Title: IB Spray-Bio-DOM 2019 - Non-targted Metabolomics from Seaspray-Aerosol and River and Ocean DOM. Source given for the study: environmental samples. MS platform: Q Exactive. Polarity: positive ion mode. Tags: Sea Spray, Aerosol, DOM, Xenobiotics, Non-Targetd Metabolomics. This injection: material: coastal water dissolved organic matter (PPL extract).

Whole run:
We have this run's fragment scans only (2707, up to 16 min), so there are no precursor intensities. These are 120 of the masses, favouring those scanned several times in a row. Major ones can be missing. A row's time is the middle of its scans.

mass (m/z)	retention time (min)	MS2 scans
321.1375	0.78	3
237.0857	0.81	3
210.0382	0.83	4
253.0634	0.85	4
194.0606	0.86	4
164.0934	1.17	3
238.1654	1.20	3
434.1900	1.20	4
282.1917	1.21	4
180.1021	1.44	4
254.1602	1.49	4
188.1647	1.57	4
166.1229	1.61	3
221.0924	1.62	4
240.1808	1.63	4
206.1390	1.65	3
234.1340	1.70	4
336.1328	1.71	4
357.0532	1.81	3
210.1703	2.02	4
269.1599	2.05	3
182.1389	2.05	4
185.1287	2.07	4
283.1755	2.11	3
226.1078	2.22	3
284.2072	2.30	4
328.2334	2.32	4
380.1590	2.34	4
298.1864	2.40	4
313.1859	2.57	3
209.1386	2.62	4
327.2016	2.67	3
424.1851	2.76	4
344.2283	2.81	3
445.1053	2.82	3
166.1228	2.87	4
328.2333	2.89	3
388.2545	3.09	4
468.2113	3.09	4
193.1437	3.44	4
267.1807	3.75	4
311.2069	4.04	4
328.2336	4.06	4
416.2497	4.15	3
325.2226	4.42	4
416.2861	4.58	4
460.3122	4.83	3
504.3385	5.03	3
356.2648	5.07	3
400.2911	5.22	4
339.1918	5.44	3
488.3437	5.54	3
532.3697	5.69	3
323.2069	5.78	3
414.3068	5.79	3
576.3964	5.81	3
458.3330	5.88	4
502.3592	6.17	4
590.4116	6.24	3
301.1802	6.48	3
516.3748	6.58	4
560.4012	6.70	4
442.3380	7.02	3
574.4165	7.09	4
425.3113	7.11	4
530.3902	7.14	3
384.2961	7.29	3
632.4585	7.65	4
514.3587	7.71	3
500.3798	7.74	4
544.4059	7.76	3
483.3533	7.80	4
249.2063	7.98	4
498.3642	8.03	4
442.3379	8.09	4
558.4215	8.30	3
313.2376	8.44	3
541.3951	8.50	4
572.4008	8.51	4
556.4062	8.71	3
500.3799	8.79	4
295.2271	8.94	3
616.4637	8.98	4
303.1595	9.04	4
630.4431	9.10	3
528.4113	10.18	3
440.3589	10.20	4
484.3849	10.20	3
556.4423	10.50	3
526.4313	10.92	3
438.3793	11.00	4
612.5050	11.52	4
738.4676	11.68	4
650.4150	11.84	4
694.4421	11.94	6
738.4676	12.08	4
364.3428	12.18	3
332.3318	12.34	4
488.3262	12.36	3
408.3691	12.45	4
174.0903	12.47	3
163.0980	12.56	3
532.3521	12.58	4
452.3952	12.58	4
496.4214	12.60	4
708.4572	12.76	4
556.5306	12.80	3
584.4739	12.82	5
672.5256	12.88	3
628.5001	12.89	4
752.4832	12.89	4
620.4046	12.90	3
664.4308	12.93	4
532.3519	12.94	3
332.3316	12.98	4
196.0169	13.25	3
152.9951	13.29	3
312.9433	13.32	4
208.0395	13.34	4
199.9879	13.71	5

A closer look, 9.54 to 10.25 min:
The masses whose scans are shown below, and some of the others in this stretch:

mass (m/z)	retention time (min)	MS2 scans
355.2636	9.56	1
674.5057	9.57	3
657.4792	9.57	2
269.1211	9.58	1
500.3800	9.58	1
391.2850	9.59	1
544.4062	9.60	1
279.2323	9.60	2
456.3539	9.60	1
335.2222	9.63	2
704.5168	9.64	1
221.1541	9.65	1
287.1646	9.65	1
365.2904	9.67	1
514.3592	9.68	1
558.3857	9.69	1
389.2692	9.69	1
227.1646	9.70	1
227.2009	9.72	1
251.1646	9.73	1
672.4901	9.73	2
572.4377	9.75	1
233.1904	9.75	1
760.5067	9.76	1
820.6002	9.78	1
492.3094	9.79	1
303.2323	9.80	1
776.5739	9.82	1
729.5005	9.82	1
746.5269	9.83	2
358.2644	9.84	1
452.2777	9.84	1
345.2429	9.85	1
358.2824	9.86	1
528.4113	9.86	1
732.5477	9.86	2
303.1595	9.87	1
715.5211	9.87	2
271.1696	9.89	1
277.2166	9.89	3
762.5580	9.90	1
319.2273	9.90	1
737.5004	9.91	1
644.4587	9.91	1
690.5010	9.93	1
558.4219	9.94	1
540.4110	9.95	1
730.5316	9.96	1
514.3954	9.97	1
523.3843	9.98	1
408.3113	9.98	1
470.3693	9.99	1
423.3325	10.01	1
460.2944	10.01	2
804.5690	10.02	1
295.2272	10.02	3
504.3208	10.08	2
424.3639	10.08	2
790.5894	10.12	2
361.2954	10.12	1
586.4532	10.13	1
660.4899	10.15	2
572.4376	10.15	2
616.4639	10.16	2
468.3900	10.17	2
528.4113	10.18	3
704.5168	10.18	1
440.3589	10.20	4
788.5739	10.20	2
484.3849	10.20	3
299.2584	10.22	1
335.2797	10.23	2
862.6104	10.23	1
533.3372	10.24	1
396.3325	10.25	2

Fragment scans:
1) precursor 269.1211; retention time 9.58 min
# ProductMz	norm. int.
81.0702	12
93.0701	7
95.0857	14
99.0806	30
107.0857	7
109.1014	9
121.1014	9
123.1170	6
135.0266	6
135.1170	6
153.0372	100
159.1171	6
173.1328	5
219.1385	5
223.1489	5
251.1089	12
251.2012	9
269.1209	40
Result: Formula candidates: C14H21O3S+ 0.46. Fragments with one fitting formula: 159.1171 C12H15+, 135.1170 C10H15+, 123.1170 C9H15+, 121.1014 C9H13+, 109.1014 C8H13+, 107.0857 C8H11+, 99.0806 C6H11O+, 95.0857 C7H11+, 93.0701 C7H9+, 81.0702 C6H9+.

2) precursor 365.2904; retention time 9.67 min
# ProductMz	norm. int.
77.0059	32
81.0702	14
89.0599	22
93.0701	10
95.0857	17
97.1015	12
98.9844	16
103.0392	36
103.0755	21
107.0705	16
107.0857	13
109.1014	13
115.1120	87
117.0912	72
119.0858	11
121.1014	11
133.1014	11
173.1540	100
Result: C19H41O6+; most likely C19H40O6 as [M+H]+. No structure assigned.
Peak formulas, by exact mass:
  81.0702: C6H9+
  89.0599: C4H9O2+
  93.0701: C7H9+
  95.0857: C7H11+
  97.1015: C7H13+
  103.0392: C4H7O3+
  103.0755: C5H11O2+
  107.0705: C4H11O3+
  107.0857: C8H11+
  109.1014: C8H13+
  115.1120: C7H15O+
  117.0912: C6H13O2+
  119.0858: C9H11+
  121.1014: C9H13+
  173.1540: C10H21O2+

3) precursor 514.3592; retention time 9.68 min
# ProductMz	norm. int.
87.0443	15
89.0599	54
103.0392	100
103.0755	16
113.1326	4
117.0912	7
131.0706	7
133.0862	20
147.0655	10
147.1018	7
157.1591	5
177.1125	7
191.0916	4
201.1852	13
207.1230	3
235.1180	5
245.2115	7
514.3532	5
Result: Tentatively CCCCCCCCOCCOCCOCCOCCOCCOCCOCCOCC(=O)O (C24H48O10, [M+NH4]+). Likely class: Carboxylic acids and derivatives.
Possible structures for C24H48O10 [M+NH4]+ (probability):
  CCCCCCCCOCCOCCOCCOCCOCCOCCOCCOCC(=O)O (51%)
  something else (49%)
Peak formulas, by exact mass:
  87.0443: C4H7O2+
  89.0599: C4H9O2+
  103.0392: C4H7O3+
  103.0755: C5H11O2+
  113.1326: C8H17+
  117.0912: C6H13O2+
  131.0706: C6H11O3+
  147.0655: C6H11O4+
  147.1018: C7H15O3+
  157.1591: C10H21O+
  177.1125: C8H17O4+
  191.0916: C8H15O5+
  201.1852: C12H25O2+
  235.1180: C10H19O6+
  245.2115: C14H29O3+
  514.3532: C24H52NO10+ precursor

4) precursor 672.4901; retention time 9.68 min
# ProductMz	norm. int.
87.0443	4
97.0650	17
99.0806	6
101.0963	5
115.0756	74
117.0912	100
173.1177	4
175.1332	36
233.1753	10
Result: C33H70NO12+; most likely C33H66O12 as [M+NH4]+. No structure assigned.
Possible structures for C33H66O12 [M+NH4]+ (probability):
  CC(O)COC(C)COC(C)COC(C)COC(C)COC(C)COC(C)COC(C)COC(C)COC(C)COCC1CO1 (in silico) (13%)
  something else (87%)
Peak formulas, by exact mass:
  97.0650: C6H9O+
  99.0806: C6H11O+
  101.0963: C6H13O+
  115.0756: C6H11O2+
  117.0912: C6H13O2+
  175.1332: C9H19O3+
  233.1753: C12H25O4+

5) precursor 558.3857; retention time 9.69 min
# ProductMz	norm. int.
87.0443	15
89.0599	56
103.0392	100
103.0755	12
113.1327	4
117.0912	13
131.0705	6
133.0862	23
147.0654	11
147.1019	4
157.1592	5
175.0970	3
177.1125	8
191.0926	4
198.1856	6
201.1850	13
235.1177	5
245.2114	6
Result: Tentatively CCCCCCCCOCCOCCOCCOCCOCCOCCOCCOCCOCC(=O)O (C26H52O11, [M+NH4]+). Likely class: Carboxylic acids and derivatives.
Possible structures for C26H52O11 [M+NH4]+ (probability):
  CCCCCCCCOCCOCCOCCOCCOCCOCCOCCOCCOCC(=O)O (50%)
  something else (50%)
Peak formulas, by exact mass:
  87.0443: C4H7O2+
  89.0599: C4H9O2+
  103.0392: C4H7O3+
  103.0755: C5H11O2+
  113.1327: C8H17+
  117.0912: C6H13O2+
  131.0705: C6H11O3+
  147.0654: C6H11O4+
  147.1019: C7H15O3+
  157.1592: C10H21O+
  177.1125: C8H17O4+
  198.1856: C12H24NO+
  201.1850: C12H25O2+
  235.1177: C10H19O6+
  245.2114: C14H29O3+

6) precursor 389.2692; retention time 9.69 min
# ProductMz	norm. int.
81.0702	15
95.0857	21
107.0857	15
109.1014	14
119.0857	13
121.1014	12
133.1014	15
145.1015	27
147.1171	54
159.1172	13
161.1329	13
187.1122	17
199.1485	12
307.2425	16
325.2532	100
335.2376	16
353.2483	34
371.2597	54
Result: C24H37O4+; most likely C24H36O4 as [M+H]+. No structure assigned. Likely class: Steroids and steroid derivatives.
Possible structures for C24H36O4 [M+H]+ (probability):
  3,12-Diketocholanic acid, CC(CCC(=O)O)C1CCC2C3CCC4CC(=O)CCC4(C)C3CC(=O)C12C (48%)
  7,12-Dioxo-5beta-cholan-24-oic acid, CC(CCC(=O)O)C1CCC2C3C(=O)CC4CCCCC4(C)C3CC(=O)C12C (4%)
  CC(CCC(=O)O)C1CCC2C3CCC4CCCC(=O)C4(C)C3CC(=O)C12C (4%)
  3,7-Diketocholanic acid, CC(CCC(=O)O)C1CCC2C3C(=O)CC4CC(=O)CCC4(C)C3CCC12C (3%)
  something else (41%)
Peak formulas, by exact mass:
  81.0702: C6H9+
  95.0857: C7H11+
  107.0857: C8H11+
  109.1014: C8H13+
  119.0857: C9H11+
  121.1014: C9H13+
  145.1015: C11H13+
  147.1171: C11H15+
  159.1172: C12H15+
  161.1329: C12H17+
  187.1122: C13H15O+
  199.1485: C15H19+
  307.2425: C23H31+
  325.2532: C23H33O+ (loss of CH2O2 + H2O)
  335.2376: C24H31O+ (loss of 3 H2O)
  353.2483: C24H33O2+ (loss of 2 H2O)

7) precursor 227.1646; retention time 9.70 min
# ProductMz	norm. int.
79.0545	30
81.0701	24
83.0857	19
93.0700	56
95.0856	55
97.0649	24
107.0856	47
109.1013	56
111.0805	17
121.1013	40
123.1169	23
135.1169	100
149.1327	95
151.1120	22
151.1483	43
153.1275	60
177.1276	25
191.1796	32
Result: Tentatively Methyl dihydrojasmonate, CCCCCC1C(=O)CCC1CC(=O)OC or a related isomer (C13H22O3, [M+H]+).
Possible structures for C13H22O3 [M+H]+ (probability):
  Methyl dihydrojasmonate, CCCCCC1C(=O)CCC1CC(=O)OC (44%)
  something else (56%)
Peak formulas, by exact mass:
  79.0545: C6H7+
  81.0701: C6H9+
  83.0857: C6H11+
  93.0700: C7H9+
  95.0856: C7H11+
  97.0649: C6H9O+
  107.0856: C8H11+
  109.1013: C8H13+
  111.0805: C7H11O+
  121.1013: C9H13+
  123.1169: C9H15+
  135.1169: C10H15+ (loss of C3H8O3)
  149.1327: C11H17+ (loss of C2H6O3)
  151.1120: C10H15O+ (loss of C3H8O2)
  151.1483: C11H19+ (loss of C2H4O3)
  153.1275: C10H17O+ (loss of C3H6O2)
  177.1276: C12H17O+

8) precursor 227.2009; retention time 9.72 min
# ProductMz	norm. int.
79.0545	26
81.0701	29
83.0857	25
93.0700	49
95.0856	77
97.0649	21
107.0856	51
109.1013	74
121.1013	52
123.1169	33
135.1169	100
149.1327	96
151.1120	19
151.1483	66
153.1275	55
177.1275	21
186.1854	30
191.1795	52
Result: C14H27O2+; most likely C14H26O2 as [M+H]+. No structure assigned.
Possible structures for C14H26O2 [M+H]+ (probability):
  14-hydroxytetradec-9-en-2-one, CC(=O)CCCCCCC=CCCCCO (26%)
  something else (74%)
Peak formulas, by exact mass:
  79.0545: C6H7+
  81.0701: C6H9+
  83.0857: C6H11+
  93.0700: C7H9+
  95.0856: C7H11+
  97.0649: C6H9O+
  107.0856: C8H11+
  109.1013: C8H13+
  121.1013: C9H13+
  123.1169: C9H15+
  149.1327: C11H17+
  151.1483: C11H19+ (loss of C3H8O2)
  153.1275: C10H17O+ (loss of C4H10O)
  191.1795: C14H23+ (loss of 2 H2O)

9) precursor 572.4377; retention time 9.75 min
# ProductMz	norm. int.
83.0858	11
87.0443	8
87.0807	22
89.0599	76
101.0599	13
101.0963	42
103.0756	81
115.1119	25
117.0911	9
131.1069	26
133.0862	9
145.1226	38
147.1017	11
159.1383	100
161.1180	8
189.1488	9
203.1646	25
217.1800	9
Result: C28H62NO10+; most likely C28H58O10 as [M+NH4]+. No structure assigned. Likely class: Organooxygen compounds.
Peak formulas, by exact mass:
  83.0858: C6H11+
  87.0443: C4H7O2+
  87.0807: C5H11O+
  89.0599: C4H9O2+
  101.0599: C5H9O2+
  101.0963: C6H13O+
  103.0756: C5H11O2+
  115.1119: C7H15O+
  117.0911: C6H13O2+
  131.1069: C7H15O2+
  145.1226: C8H17O2+
  147.1017: C7H15O3+
  159.1383: C9H19O2+
  161.1180: C8H17O3+
  189.1488: C10H21O3+
  203.1646: C11H23O3+
  217.1800: C12H25O3+

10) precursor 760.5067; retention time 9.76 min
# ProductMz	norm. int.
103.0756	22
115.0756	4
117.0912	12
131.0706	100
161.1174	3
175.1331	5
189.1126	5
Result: C36H74NO15+; most likely C36H70O15 as [M+NH4]+. No structure assigned.
Peak formulas, by exact mass:
  103.0756: C5H11O2+
  115.0756: C6H11O2+
  117.0912: C6H13O2+
  131.0706: C6H11O3+
  175.1331: C9H19O3+
  189.1126: C9H17O4+

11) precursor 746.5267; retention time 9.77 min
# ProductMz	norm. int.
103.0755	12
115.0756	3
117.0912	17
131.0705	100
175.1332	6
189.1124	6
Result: C36H76NO14+; most likely C36H72O14 as [M+NH4]+. No structure assigned.
Possible structures for C36H72O14 [M+NH4]+ (probability):
  CC(O)COC(C)COC(C)COC(C)COC(C)COC(C)COC(C)COC(C)COC(C)COC(C)COC(C)COC(C)C(=O)O (in silico) (10%)
  CC(O)COC(C)COC(C)COC(C)COC(C)COC(C)COC(C)COC(C)COC(C)COC(C)COC(C)COCCC(=O)O (5%)
  something else (85%)
Peak formulas, by exact mass:
  103.0755: C5H11O2+
  117.0912: C6H13O2+
  131.0705: C6H11O3+
  175.1332: C9H19O3+
  189.1124: C9H17O4+

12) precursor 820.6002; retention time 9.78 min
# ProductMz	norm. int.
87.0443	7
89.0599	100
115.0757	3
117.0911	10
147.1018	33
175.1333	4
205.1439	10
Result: C40H86NO15+; most likely C40H82O15 as [M+NH4]+. No structure assigned.
Possible structures for C40H82O15 [M+NH4]+ (probability):
  CC(CO)OCC(C)OCC(C)OCC(C)OCC(C)OCC(C)OCC(C)OCC(C)OCC(C)OCC(C)OCC(C)OCC(C)OCCOCCO (in silico) (9%)
  CC(O)COC(C)COC(C)COC(C)COC(C)COC(C)COC(C)COC(C)COC(C)COC(C)COC(C)COC(C)COCCOCCO (in silico) (3%)
  something else (88%)
Peak formulas, by exact mass:
  87.0443: C4H7O2+
  89.0599: C4H9O2+
  117.0911: C6H13O2+
  147.1018: C7H15O3+
  205.1439: C10H21O4+

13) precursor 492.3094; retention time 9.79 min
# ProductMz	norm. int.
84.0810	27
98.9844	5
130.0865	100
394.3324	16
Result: A weak lead: LPC 16:2, C24H46NO7P, [M+H]+. A better scan would help confirm this.
Peak formulas, by exact mass:
  84.0810: C5H10N+
  98.9844: H4O4P+
  130.0865: C6H12NO2+
  394.3324: C24H44NO3+ (loss of H3PO4)

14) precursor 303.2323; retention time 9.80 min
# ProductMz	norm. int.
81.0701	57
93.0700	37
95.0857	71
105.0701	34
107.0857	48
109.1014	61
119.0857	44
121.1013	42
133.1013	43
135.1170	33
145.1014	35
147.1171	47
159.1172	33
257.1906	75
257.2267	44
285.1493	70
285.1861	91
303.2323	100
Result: The ion is C20H31O2+.
Peak formulas, by exact mass:
  81.0701: C6H9+
  93.0700: C7H9+
  95.0857: C7H11+
  105.0701: C8H9+
  107.0857: C8H11+
  109.1014: C8H13+
  119.0857: C9H11+
  121.1013: C9H13+
  135.1170: C10H15+
  145.1014: C11H13+
  147.1171: C11H15+
  159.1172: C12H15+
  257.1906: C18H25O+ (loss of C2H6O)
  257.2267: C19H29+ (loss of CH2O2)
  303.2323: C20H31O2+ precursor

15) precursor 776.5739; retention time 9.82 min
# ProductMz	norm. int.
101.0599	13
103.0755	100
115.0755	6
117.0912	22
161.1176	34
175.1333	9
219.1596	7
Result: C38H82NO14+; most likely C38H78O14 as [M+NH4]+. No structure assigned.
Possible structures for C38H78O14 [M+NH4]+ (probability):
  CC(O)COC(C)COC(C)COC(C)COC(C)COC(C)COC(C)COC(C)COC(C)COC(C)COC(C)COC(C)COCCO (in silico) (6%)
  CCOCC(O)COC(C)COC(C)COC(C)COC(C)COC(C)COC(C)COC(C)COC(C)COC(C)COC(C)COC(C)CO (6%)
  CC(CO)OCC(C)OCC(C)OCC(C)OCC(C)OCC(C)OCC(C)OCC(C)OCC(C)OCC(C)OCC(C)OCC(C)OCCO (in silico) (5%)
  something else (83%)
Peak formulas, by exact mass:
  101.0599: C5H9O2+
  103.0755: C5H11O2+
  115.0755: C6H11O2+
  117.0912: C6H13O2+
  161.1176: C8H17O3+
  175.1333: C9H19O3+
  219.1596: C11H23O4+

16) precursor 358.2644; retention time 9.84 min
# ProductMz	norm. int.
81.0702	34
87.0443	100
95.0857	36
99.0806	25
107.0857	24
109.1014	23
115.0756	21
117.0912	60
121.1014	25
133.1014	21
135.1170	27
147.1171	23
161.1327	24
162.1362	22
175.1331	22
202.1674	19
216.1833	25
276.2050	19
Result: Fragments with one fitting formula: 147.1171 C11H15+, 135.1170 C10H15+, 121.1014 C9H13+, 117.0912 C6H13O2+, 115.0756 C6H11O2+, 109.1014 C8H13+, 107.0857 C8H11+, 99.0806 C6H11O+, 95.0857 C7H11+, 87.0443 C4H7O2+, 81.0702 C6H9+.

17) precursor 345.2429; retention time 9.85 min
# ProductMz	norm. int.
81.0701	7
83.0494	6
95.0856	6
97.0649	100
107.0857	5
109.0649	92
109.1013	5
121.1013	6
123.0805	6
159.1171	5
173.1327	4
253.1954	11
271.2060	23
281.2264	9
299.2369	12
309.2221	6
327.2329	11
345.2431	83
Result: Tentatively 3-oxo-23,24-bisnor-4-cholenoate, CC(C(=O)O)C1CCC2C3CCC4=CC(=O)CCC4(C)C3CCC12C (C22H32O3, [M+H]+).
Possible structures for C22H32O3 [M+H]+ (probability):
  3-oxo-23,24-bisnor-4-cholenoate, CC(C(=O)O)C1CCC2C3CCC4=CC(=O)CCC4(C)C3CCC12C (56%)
  CC(O)(C=O)C1CCC2C3CCC4=CC(=O)CCC4(C)C3CCC21C (6%)
  Testosterone propionate, CCC(=O)OC1CCC2C3CC=C4CC(=O)CCC4(C)C3CCC12C (4%)
  something else (34%)
Peak formulas, by exact mass:
  81.0701: C6H9+
  83.0494: C5H7O+
  95.0856: C7H11+
  97.0649: C6H9O+
  107.0857: C8H11+
  109.0649: C7H9O+
  109.1013: C8H13+
  121.1013: C9H13+
  123.0805: C8H11O+
  159.1171: C12H15+
  173.1327: C13H17+
  253.1954: C19H25+ (loss of C3H8O3)
  271.2060: C19H27O+ (loss of C3H6O2)
  281.2264: C21H29+ (loss of CH2O2 + H2O)
  299.2369: C21H31O+ (loss of CH2O2)
  309.2221: C22H29O+ (loss of 2 H2O)
  327.2329: C22H31O2+ (loss of H2O)
  345.2431: C22H33O3+ precursor

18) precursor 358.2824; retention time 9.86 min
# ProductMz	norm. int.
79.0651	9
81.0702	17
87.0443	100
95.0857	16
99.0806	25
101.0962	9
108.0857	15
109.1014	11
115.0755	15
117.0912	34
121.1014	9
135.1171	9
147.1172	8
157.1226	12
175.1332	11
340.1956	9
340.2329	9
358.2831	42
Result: Best ion formula, uncertain: C24H37O2+. The selected precursor is its M+1 isotope peak.

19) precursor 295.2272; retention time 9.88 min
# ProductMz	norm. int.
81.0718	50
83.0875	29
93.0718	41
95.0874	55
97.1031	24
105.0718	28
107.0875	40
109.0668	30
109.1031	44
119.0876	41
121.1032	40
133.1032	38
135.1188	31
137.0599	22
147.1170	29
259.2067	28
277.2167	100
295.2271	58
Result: The ion is C18H31O3+. A better scan would help confirm this. Some main peaks are unassigned, so the spectrum may be mixed.

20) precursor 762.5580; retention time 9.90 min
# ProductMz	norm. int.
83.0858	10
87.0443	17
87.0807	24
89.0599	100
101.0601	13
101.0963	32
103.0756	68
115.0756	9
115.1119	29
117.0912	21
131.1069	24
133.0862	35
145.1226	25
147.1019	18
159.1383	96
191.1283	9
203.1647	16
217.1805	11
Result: Best ion formula, uncertain: C37H80NO14+.
Peak formulas, by exact mass:
  83.0858: C6H11+
  87.0443: C4H7O2+
  87.0807: C5H11O+
  89.0599: C4H9O2+
  101.0601: C5H9O2+
  101.0963: C6H13O+
  103.0756: C5H11O2+
  115.0756: C6H11O2+
  115.1119: C7H15O+
  117.0912: C6H13O2+
  131.1069: C7H15O2+
  145.1226: C8H17O2+
  147.1019: C7H15O3+
  159.1383: C9H19O2+
  191.1283: C9H19O4+
  203.1647: C11H23O3+
  217.1805: C12H25O3+

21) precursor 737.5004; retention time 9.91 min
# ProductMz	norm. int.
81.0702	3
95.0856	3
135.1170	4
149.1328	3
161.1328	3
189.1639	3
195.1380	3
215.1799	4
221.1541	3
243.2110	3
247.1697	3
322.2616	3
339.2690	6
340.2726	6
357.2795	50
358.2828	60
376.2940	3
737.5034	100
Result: Best ion formula, uncertain: C36H74NaO13+. Another ion of the same compound would help confirm this.

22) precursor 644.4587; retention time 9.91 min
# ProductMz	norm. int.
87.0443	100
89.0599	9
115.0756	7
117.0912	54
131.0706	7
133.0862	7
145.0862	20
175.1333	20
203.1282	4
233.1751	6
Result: C31H66NO12+; most likely C31H62O12 as [M+NH4]+. No structure assigned.
Peak formulas, by exact mass:
  87.0443: C4H7O2+
  89.0599: C4H9O2+
  115.0756: C6H11O2+
  117.0912: C6H13O2+
  131.0706: C6H11O3+
  145.0862: C7H13O3+
  175.1333: C9H19O3+
  233.1751: C12H25O4+

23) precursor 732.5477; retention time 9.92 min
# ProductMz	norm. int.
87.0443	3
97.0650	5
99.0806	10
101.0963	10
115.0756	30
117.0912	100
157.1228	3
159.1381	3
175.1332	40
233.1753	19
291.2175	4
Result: [M+NH4]+ of C36H74O13, probably PPG (12), CC(O)COC(C)COC(C)COC(C)COC(C)COC(C)COC(C)COC(C)COC(C)COC(C)COC(C)COC(C)CO.
Possible structures for C36H74O13 [M+NH4]+ (probability):
  PPG (12), CC(O)COC(C)COC(C)COC(C)COC(C)COC(C)COC(C)COC(C)COC(C)COC(C)COC(C)COC(C)CO (89%)
  something else (11%)
Peak formulas, by exact mass:
  97.0650: C6H9O+
  99.0806: C6H11O+
  101.0963: C6H13O+
  115.0756: C6H11O2+
  117.0912: C6H13O2+
  175.1332: C9H19O3+
  233.1753: C12H25O4+

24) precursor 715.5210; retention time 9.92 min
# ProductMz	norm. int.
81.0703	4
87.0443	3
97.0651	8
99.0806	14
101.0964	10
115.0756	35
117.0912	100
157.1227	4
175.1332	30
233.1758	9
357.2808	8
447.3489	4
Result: Comes out with scan 23, and the two masses fit one molecule, C36H74O13, as [M+NH4]+ there and [M+H]+ here. Tentatively PPG (12), CC(O)COC(C)COC(C)COC(C)COC(C)COC(C)COC(C)COC(C)COC(C)COC(C)COC(C)COC(C)CO (C36H74O13, [M+H]+). Likely class: Organooxygen compounds.
Possible structures for C36H74O13 [M+H]+ (probability):
  PPG (12), CC(O)COC(C)COC(C)COC(C)COC(C)COC(C)COC(C)COC(C)COC(C)COC(C)COC(C)COC(C)CO (67%)
  something else (33%)
Peak formulas, by exact mass:
  97.0651: C6H9O+
  99.0806: C6H11O+
  101.0964: C6H13O+
  115.0756: C6H11O2+
  117.0912: C6H13O2+
  157.1227: C9H17O2+
  175.1332: C9H19O3+
  233.1758: C12H25O4+

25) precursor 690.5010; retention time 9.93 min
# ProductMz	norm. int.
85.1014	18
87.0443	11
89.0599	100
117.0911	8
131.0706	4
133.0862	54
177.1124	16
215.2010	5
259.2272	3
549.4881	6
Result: Tentatively CCCCCCCCCOCCOCCOCCOCCOCCOCCOCCOCCOCCOCCOCCOCCO (C33H68O13, [M+NH4]+). Likely class: Organooxygen compounds.
Possible structures for C33H68O13 [M+NH4]+ (probability):
  CCCCCCCCCOCCOCCOCCOCCOCCOCCOCCOCCOCCOCCOCCOCCO (52%)
  something else (48%)
Peak formulas, by exact mass:
  85.1014: C6H13+
  87.0443: C4H7O2+
  89.0599: C4H9O2+
  117.0911: C6H13O2+
  177.1124: C8H17O4+
  215.2010: C13H27O2+

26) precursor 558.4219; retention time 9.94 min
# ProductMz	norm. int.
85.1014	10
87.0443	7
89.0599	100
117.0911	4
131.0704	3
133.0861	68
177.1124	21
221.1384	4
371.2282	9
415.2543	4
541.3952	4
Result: Tentatively CCCCCCCCCOCCOCCOCCOCCOCCOCCOCCOCCOCCO (C27H56O10, [M+NH4]+). Likely class: Organooxygen compounds.
Possible structures for C27H56O10 [M+NH4]+ (probability):
  CCCCCCCCCOCCOCCOCCOCCOCCOCCOCCOCCOCCO (69%)
  something else (31%)
Peak formulas, by exact mass:
  85.1014: C6H13+
  87.0443: C4H7O2+
  89.0599: C4H9O2+
  117.0911: C6H13O2+
  177.1124: C8H17O4+
  371.2282: C16H35O9+

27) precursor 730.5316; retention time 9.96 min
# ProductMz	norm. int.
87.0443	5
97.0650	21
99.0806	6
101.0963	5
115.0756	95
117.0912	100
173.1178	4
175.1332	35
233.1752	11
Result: C36H76NO13+; most likely C36H72O13 as [M+NH4]+. No structure assigned.
Possible structures for C36H72O13 [M+NH4]+ (probability):
  CC(O)COC(C)COC(C)COC(C)COC(C)COC(C)COC(C)COC(C)COC(C)COC(C)COC(C)COCC1CO1 (in silico) (11%)
  something else (89%)
Peak formulas, by exact mass:
  87.0443: C4H7O2+
  97.0650: C6H9O+
  99.0806: C6H11O+
  101.0963: C6H13O+
  115.0756: C6H11O2+
  117.0912: C6H13O2+
  173.1178: C9H17O3+
  175.1332: C9H19O3+
  233.1752: C12H25O4+

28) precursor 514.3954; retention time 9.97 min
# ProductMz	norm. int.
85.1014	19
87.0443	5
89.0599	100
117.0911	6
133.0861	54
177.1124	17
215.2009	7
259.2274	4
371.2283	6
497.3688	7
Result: Tentatively CCCCCCCCCOCCOCCOCCOCCOCCOCCOCCOCCO (C25H52O9, [M+NH4]+). Likely class: Organooxygen compounds.
Possible structures for C25H52O9 [M+NH4]+ (probability):
  CCCCCCCCCOCCOCCOCCOCCOCCOCCOCCOCCO (65%)
  something else (35%)
Peak formulas, by exact mass:
  85.1014: C6H13+
  87.0443: C4H7O2+
  89.0599: C4H9O2+
  117.0911: C6H13O2+
  177.1124: C8H17O4+
  215.2009: C13H27O2+
  259.2274: C15H31O3+
  371.2283: C16H35O9+
  497.3688: C25H53O9+ (loss of NH3)

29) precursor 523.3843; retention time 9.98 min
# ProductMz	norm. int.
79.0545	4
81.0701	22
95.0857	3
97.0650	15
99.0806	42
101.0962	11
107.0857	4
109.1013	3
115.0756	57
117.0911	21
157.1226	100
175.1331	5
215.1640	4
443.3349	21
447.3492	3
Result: Best ion formula, uncertain: C27H55O9+. Another ion of the same compound would help confirm this.
Peak formulas, by exact mass:
  81.0701: C6H9+
  97.0650: C6H9O+
  99.0806: C6H11O+
  101.0962: C6H13O+
  115.0756: C6H11O2+
  117.0911: C6H13O2+
  157.1226: C9H17O2+
  175.1331: C9H19O3+
  215.1640: C12H23O3+

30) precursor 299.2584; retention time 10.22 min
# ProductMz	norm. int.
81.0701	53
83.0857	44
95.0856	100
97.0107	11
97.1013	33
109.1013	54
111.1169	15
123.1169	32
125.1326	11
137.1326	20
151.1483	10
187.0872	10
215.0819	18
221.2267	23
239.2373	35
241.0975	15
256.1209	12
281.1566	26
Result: Best ion formula, uncertain: C18H35O3+. Another ion of the same compound would help confirm this.
Peak formulas, by exact mass:
  81.0701: C6H9+
  83.0857: C6H11+
  95.0856: C7H11+
  97.1013: C7H13+
  109.1013: C8H13+
  111.1169: C8H15+
  123.1169: C9H15+
  125.1326: C9H17+
  137.1326: C10H17+
  151.1483: C11H19+
  221.2267: C16H29+ (loss of C2H6O3)
  239.2373: C16H31O+ (loss of C2H4O2)

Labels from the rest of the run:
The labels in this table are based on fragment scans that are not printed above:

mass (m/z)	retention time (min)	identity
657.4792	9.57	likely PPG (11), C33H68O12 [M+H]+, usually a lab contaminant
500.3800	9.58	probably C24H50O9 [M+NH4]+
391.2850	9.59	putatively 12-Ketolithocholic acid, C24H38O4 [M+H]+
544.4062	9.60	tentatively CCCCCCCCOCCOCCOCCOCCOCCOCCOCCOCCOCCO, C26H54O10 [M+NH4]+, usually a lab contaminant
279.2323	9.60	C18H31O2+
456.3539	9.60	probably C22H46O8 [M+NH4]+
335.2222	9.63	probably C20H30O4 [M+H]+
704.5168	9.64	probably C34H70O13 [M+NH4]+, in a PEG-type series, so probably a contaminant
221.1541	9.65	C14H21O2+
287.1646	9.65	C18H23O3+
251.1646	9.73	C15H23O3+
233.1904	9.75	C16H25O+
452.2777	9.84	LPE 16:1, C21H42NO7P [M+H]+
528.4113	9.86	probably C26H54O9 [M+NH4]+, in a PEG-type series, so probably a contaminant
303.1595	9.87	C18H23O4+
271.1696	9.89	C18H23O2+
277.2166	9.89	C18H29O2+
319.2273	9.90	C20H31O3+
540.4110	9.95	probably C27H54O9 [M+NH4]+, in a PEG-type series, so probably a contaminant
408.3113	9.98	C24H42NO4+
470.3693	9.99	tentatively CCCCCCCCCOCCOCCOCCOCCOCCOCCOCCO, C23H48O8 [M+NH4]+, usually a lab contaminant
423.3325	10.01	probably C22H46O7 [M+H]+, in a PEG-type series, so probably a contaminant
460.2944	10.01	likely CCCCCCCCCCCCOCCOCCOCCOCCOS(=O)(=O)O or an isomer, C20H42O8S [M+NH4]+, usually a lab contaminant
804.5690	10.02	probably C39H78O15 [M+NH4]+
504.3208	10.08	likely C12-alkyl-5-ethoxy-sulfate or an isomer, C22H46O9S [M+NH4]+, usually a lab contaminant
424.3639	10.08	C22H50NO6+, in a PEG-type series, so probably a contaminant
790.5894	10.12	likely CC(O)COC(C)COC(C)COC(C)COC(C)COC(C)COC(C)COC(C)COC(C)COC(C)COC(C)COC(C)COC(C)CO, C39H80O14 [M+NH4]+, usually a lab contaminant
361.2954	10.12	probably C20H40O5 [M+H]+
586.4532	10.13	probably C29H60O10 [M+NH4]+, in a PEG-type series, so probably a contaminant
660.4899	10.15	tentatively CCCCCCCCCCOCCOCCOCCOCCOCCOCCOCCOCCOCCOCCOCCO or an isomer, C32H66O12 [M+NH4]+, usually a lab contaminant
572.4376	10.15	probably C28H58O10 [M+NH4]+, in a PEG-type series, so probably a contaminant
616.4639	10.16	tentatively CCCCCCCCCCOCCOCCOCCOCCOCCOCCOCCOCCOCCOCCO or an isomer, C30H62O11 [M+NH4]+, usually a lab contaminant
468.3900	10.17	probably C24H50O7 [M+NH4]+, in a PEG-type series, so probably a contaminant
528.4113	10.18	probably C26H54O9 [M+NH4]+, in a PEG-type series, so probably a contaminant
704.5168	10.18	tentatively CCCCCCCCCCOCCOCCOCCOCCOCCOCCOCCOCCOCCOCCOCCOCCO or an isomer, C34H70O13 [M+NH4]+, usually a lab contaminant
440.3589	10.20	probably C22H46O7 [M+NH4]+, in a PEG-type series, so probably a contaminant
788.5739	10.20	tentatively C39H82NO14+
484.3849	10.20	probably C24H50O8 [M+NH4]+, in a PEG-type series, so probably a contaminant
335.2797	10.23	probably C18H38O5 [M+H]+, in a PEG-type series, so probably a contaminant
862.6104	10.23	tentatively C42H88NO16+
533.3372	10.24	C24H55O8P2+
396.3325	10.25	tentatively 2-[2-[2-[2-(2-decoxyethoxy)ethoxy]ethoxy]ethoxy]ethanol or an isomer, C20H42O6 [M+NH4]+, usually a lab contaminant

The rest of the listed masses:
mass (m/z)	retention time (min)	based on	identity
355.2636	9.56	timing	probably [M+H-2H2O]+ of the molecule that gives 391.2850 (putatively 12-Ketolithocholic acid)
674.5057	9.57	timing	probably [M+NH4]+ of the molecule that gives 657.4792 (likely PPG (11)), usually a lab contaminant
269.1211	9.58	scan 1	not assigned
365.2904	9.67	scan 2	probably C19H40O6 [M+H]+
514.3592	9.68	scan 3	tentatively CCCCCCCCOCCOCCOCCOCCOCCOCCOCCOCC(=O)O, C24H48O10 [M+NH4]+, usually a lab contaminant
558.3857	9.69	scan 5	tentatively CCCCCCCCOCCOCCOCCOCCOCCOCCOCCOCCOCC(=O)O, C26H52O11 [M+NH4]+, usually a lab contaminant
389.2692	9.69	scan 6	probably C24H36O4 [M+H]+
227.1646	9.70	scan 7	tentatively Methyl dihydrojasmonate or an isomer, C13H22O3 [M+H]+
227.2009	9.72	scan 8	probably C14H26O2 [M+H]+
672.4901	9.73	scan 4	probably C33H66O12 [M+NH4]+
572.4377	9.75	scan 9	probably C28H58O10 [M+NH4]+, in a PEG-type series, so probably a contaminant
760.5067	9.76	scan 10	probably C36H70O15 [M+NH4]+
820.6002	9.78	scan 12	probably C40H82O15 [M+NH4]+
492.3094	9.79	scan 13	tentatively LPC 16:2, C24H46NO7P [M+H]+
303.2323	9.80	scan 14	C20H31O2+
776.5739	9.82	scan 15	probably C38H78O14 [M+NH4]+
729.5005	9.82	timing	probably [M+H]+ of the molecule that gives 746.5269 (C36H72O14)
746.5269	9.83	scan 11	probably C36H72O14 [M+NH4]+
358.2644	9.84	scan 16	not assigned
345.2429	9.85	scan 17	tentatively 3-oxo-23,24-bisnor-4-cholenoate, C22H32O3 [M+H]+
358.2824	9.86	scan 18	perhaps an isotope peak of C24H37O2+
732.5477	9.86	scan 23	likely PPG (12), C36H74O13 [M+NH4]+, usually a lab contaminant
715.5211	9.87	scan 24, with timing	probably [M+H]+ of the molecule that gives 732.5477 (likely PPG (12)), usually a lab contaminant
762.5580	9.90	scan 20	tentatively C37H80NO14+, in a PEG-type series, so probably a contaminant
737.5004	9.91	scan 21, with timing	probably [M+Na]+ of the molecule that gives 732.5477 (likely PPG (12)), usually a lab contaminant
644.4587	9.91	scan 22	probably C31H62O12 [M+NH4]+
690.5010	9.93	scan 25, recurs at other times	tentatively CCCCCCCCCOCCOCCOCCOCCOCCOCCOCCOCCOCCOCCOCCOCCO, C33H68O13 [M+NH4]+, usually a lab contaminant (perhaps background, or a peak's tail)
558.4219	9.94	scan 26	tentatively CCCCCCCCCOCCOCCOCCOCCOCCOCCOCCOCCOCCO, C27H56O10 [M+NH4]+, usually a lab contaminant
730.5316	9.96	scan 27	probably C36H72O13 [M+NH4]+
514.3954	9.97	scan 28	tentatively CCCCCCCCCOCCOCCOCCOCCOCCOCCOCCOCCO, C25H52O9 [M+NH4]+, usually a lab contaminant
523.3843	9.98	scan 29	tentatively C27H55O9+
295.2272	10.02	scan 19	probably C18H31O3+ (the spectrum may be mixed)
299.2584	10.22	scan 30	tentatively C18H35O3+

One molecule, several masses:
- At 9.57 min, 2 masses probably come from one molecule, likely PPG (11) (C33H68O12), usually a lab contaminant: 657.4792 [M+H]+ and 674.5057 [M+NH4]+.
- At 9.59 min, 2 masses probably come from one molecule, putatively 12-Ketolithocholic acid (C24H38O4): 391.2850 [M+H]+ and 355.2636 [M+H-2H2O]+.
- At 9.83 min, 2 masses probably come from one molecule, C36H72O14: 746.5269 [M+NH4]+ and 729.5005 [M+H]+.
- At 9.86 min, 3 masses probably come from one molecule, likely PPG (12) (C36H74O13), usually a lab contaminant: 732.5477 [M+NH4]+, 715.5211 [M+H]+ and 737.5004 [M+Na]+.